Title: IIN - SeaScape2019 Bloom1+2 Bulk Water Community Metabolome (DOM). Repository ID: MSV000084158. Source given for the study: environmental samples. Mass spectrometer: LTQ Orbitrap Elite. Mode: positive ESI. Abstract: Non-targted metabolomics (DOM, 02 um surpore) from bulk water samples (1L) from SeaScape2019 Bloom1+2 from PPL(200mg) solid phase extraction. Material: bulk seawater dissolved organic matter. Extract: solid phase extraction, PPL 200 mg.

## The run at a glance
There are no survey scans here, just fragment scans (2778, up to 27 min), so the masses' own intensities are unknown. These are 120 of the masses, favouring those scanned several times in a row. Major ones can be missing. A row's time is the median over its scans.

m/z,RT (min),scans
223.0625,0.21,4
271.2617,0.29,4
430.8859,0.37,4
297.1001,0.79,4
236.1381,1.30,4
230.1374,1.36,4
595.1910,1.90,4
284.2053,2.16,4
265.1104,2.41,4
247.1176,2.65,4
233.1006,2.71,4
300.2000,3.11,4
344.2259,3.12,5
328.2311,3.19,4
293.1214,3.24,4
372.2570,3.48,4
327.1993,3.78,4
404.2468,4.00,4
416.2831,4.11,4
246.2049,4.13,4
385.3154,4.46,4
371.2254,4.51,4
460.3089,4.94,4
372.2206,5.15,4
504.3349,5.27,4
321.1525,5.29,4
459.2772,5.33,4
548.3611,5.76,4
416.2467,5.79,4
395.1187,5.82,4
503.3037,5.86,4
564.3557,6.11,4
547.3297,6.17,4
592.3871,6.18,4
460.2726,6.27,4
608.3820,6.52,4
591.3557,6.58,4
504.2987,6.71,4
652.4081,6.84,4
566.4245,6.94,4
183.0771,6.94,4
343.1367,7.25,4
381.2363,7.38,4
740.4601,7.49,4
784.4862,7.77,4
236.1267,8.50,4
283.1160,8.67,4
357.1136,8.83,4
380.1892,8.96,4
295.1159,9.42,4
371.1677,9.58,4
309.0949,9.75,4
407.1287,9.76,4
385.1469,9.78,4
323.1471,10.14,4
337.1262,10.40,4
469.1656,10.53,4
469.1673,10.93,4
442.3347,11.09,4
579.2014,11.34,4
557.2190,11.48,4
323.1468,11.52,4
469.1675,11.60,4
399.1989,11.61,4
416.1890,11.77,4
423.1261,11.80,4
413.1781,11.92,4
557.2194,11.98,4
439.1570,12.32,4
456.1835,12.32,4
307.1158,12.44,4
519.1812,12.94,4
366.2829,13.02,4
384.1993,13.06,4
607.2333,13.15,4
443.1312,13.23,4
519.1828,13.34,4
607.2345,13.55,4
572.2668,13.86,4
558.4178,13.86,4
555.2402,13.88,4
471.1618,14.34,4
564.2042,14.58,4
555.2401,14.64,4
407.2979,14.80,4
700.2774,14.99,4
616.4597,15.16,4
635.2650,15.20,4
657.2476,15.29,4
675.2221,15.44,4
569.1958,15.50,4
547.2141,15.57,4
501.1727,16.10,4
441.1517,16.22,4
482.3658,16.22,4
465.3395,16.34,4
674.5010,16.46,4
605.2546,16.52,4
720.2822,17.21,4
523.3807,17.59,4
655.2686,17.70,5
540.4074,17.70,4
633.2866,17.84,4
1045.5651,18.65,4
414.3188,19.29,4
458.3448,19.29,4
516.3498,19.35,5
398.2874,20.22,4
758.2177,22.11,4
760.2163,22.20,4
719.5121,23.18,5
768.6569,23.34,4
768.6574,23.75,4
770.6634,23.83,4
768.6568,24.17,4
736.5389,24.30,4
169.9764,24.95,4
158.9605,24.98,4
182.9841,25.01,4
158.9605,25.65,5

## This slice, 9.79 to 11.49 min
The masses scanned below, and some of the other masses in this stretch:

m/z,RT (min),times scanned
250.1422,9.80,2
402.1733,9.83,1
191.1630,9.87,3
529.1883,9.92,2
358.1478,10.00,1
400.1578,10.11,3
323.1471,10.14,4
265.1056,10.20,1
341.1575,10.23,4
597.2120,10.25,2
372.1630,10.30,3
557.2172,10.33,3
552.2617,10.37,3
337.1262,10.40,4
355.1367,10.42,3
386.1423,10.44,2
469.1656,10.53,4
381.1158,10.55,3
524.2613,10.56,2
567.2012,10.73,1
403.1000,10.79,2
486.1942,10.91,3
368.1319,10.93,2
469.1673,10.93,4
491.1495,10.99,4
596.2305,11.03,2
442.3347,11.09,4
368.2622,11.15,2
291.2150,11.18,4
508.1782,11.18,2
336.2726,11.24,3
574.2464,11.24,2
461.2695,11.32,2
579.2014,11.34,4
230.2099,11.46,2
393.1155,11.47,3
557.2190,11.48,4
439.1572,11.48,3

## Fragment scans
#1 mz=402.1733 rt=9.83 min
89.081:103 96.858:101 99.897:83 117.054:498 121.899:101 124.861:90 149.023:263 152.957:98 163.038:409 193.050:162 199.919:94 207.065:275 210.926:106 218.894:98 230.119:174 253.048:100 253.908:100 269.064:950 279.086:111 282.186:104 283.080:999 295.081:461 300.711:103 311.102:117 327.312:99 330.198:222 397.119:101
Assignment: Best ion formula, uncertain: C18H28NO9+. Another ion of the same compound would help confirm this. (p = 0.87)

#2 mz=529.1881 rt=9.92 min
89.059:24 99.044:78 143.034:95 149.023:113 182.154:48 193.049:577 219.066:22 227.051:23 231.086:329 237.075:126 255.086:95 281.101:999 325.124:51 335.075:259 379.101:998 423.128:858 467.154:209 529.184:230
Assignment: Assigned product ions: 379.101 C18H19O9+, 281.101 C14H17O6+. Best ion formula, uncertain: C24H33O13+. (p = 0.80)

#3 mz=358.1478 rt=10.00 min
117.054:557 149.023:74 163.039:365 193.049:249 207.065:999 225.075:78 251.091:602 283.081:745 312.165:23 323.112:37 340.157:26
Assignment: Fragment formulas: 283.081 C13H15O7+, 251.091 C13H15O5+, 207.065 C11H11O4+. C16H24NO8+; most likely C16H20O8 as [M+NH4]+. No structure assigned. (p = 0.96)

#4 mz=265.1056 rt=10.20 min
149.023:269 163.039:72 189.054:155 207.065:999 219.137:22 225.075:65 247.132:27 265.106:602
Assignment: Fragment formulas: 225.075 C11H13O5+, 207.065 C11H11O4+, 189.054 C11H9O3+, 163.039 C9H7O3+, 149.023 C8H5O3+. Ion formula C14H17O5+; adduct and structure open. (p = 1.00)

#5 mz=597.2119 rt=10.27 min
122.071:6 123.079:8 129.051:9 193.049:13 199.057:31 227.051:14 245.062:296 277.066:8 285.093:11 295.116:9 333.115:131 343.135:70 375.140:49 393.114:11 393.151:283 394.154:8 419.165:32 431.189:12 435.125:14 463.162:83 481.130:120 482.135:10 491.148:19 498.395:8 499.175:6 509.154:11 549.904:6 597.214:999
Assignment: C26H38NaO14+; most likely C26H38O14 as [M+Na]+. No structure assigned. (p = 0.97)

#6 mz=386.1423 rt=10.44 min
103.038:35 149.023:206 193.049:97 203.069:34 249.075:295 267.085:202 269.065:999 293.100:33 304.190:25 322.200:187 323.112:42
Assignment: Fragment formulas: 269.065 C12H13O7+, 267.085 C13H15O6+, 249.075 C13H13O5+, 149.023 C8H5O3+. C17H24NO9+; most likely C17H20O9 as [M+NH4]+. No structure assigned. (p = 0.77)

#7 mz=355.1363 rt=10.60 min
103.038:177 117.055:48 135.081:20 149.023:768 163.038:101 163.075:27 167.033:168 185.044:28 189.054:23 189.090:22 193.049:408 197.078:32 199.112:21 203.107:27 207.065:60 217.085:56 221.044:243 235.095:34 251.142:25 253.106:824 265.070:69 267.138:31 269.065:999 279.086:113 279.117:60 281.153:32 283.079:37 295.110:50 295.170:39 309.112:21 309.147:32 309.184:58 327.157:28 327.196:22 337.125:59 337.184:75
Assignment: Peaks explained: 269.065 C12H13O7+, 253.106 C13H17O5+, 149.023 C8H5O3+. C17H23O8+; most likely C17H22O8 as [M+H]+. No structure assigned. (p = 0.86) Class: Benzene and substituted derivatives.

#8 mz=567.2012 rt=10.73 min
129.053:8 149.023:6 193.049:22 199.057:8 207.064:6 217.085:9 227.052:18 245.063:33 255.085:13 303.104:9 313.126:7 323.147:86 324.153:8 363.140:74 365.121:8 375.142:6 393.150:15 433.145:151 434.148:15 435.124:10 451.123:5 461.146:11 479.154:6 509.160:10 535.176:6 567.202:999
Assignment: Fragment formulas: 433.145 C20H26NaO9+, 363.140 C17H24NaO7+, 323.147 C17H23O6+, 245.063 C8H14NaO7+, 227.052 C8H12NaO6+, 193.049 C10H9O4+. C25H36NaO13+; most likely C25H36O13 as [M+Na]+. No structure assigned. (p = 0.96)

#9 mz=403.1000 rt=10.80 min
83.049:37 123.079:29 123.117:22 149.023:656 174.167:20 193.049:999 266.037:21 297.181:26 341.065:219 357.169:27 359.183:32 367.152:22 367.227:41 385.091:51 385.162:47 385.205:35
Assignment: C20H19O9+; most likely C20H18O9 as [M+H]+. No structure assigned. (p = 0.98).
Candidates for C20H18O9 [M+H]+, with the chance of each: O=C(O)c1ccc(C(=O)OCCOC(=O)c2ccc(C(=O)OCCO)cc2)cc1, p=25%; O=C(O)c1ccccc1C(=O)OCCOCCOC(=O)c1ccccc1C(=O)O, p=5%; O=C(O)c1ccccc1C(=O)OCCOC(=O)c1ccccc1C(=O)OCCO (in silico), p=3%; none of these, p=67%

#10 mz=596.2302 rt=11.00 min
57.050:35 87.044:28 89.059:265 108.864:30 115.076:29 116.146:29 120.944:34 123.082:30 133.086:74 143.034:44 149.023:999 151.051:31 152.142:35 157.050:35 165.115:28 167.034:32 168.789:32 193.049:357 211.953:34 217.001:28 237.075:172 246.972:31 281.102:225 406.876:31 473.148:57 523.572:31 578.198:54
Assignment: Assigned product ions: 193.049 C10H9O4+, 149.023 C8H5O3+, 89.059 C4H9O2+. C28H38NO13+; most likely C28H34O13 as [M+NH4]+. No structure assigned. (p = 0.96).
Candidates for C28H34O13 [M+NH4]+, with the chance of each: O=C(OCCOCCO)c1ccccc1C(=O)OCCOCCOC(=O)c1ccccc1C(=O)OCCOCCO, p=27%; none of these, p=73%

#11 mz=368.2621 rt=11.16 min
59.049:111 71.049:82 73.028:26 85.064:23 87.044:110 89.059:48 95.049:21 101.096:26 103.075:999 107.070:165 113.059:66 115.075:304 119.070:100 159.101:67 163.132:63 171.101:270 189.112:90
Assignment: Assigned product ions: 115.075 C6H11O2+, 103.075 C5H11O2+. C17H38NO7+; most likely C17H34O7 as [M+NH4]+. No structure assigned. (p = 0.95) Class: Organooxygen compounds.

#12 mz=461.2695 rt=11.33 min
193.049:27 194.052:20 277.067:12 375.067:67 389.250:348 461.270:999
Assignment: Fragment formulas: 389.250 C18H38NaO7+, 193.049 C10H9O4+. C21H42NaO9+; most likely C21H42O9 as [M+Na]+. No structure assigned. (p = 0.96). Class: Carboxylic acids and derivatives.
Candidates for C21H42O9 [M+Na]+, with the chance of each: CCCCCCOCCOCCOCCOCCOCCOCCOCCC(=O)O, p=46%; CC(O)COC(C)COC(C)COC(C)COC(C)COC(C)COCCC(=O)O, p=3%; none of these, p=51%

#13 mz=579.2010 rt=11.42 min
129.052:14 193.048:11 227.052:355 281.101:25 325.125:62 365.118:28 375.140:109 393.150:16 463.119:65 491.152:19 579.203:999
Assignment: Assigned ions: 375.140 C18H24NaO7+, 227.052 C8H12NaO6+. C26H36NaO13+; most likely C26H36O13 as [M+Na]+. No structure assigned. (p = 0.98)

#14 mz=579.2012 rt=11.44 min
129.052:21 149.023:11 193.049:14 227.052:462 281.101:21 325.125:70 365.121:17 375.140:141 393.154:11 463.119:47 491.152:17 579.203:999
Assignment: Fragments: 463.119 C20H24NaO11+, 375.140 C18H24NaO7+, 325.125 C14H22NaO7+, 281.101 C14H17O6+, 227.052 C8H12NaO6+, 129.052 C4H10NaO3+. C26H36NaO13+; most likely C26H36O13 as [M+Na]+. No structure assigned. (p = 0.98)

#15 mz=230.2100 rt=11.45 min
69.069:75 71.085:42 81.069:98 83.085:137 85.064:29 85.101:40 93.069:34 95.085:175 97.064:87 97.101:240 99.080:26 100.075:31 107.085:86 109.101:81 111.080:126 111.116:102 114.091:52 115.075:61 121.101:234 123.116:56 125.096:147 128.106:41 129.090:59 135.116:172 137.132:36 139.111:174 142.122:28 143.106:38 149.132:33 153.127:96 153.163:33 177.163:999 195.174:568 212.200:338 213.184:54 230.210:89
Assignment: Fragments: 212.200 C13H26NO+, 195.174 C13H23O+, 177.163 C13H21+, 97.101 C7H13+. Ion formula C13H28NO2+; adduct and structure open. (p = 0.99) Class: Fatty Acyls.

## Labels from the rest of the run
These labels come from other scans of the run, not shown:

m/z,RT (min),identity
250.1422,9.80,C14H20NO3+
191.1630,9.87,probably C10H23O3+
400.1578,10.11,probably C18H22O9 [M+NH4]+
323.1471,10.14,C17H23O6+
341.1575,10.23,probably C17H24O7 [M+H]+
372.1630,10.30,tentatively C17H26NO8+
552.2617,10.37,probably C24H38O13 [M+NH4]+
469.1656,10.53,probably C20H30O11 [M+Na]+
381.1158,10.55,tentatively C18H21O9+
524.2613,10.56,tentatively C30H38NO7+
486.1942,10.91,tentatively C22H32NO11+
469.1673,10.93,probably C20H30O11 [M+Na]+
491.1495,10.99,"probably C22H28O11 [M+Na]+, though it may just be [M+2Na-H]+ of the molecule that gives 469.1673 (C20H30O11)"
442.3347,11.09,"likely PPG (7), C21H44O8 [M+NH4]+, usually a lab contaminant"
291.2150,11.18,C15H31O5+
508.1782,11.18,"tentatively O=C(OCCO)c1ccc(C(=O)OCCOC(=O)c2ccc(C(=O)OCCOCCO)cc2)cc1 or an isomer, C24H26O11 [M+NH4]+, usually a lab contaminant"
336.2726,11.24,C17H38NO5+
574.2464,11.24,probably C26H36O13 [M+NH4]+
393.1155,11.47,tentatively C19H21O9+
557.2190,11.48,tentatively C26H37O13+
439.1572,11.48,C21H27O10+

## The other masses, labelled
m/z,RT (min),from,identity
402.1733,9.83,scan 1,tentatively C18H28NO9+
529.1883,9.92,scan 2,tentatively C24H33O13+
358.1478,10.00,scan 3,probably C16H20O8 [M+NH4]+
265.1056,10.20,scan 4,C14H17O5+
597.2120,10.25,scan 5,probably C26H38O14 [M+Na]+
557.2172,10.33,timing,probably [M+Na]+ of the molecule that gives 552.2617 (C24H38O13)
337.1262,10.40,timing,probably [M+H-H2O]+ of the molecule that gives 355.1367 (C17H22O8)
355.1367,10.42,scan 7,probably C17H22O8 [M+H]+
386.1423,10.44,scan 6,probably C17H20O9 [M+NH4]+
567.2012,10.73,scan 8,probably C25H36O13 [M+Na]+
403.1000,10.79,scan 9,probably C20H18O9 [M+H]+
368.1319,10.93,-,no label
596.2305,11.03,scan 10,probably C28H34O13 [M+NH4]+
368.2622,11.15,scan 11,probably C17H34O7 [M+NH4]+
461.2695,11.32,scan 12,probably C21H42O9 [M+Na]+
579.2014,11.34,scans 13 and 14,probably C26H36O13 [M+Na]+
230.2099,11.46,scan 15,C13H28NO2+

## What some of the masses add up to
- At 10.37 min, 2 masses probably come from one molecule, C24H38O13: 552.2617 [M+NH4]+ and 557.2172 [M+Na]+.
- At 10.42 min, 2 masses probably come from one molecule, C17H22O8: 355.1367 [M+H]+ and 337.1262 [M+H-H2O]+.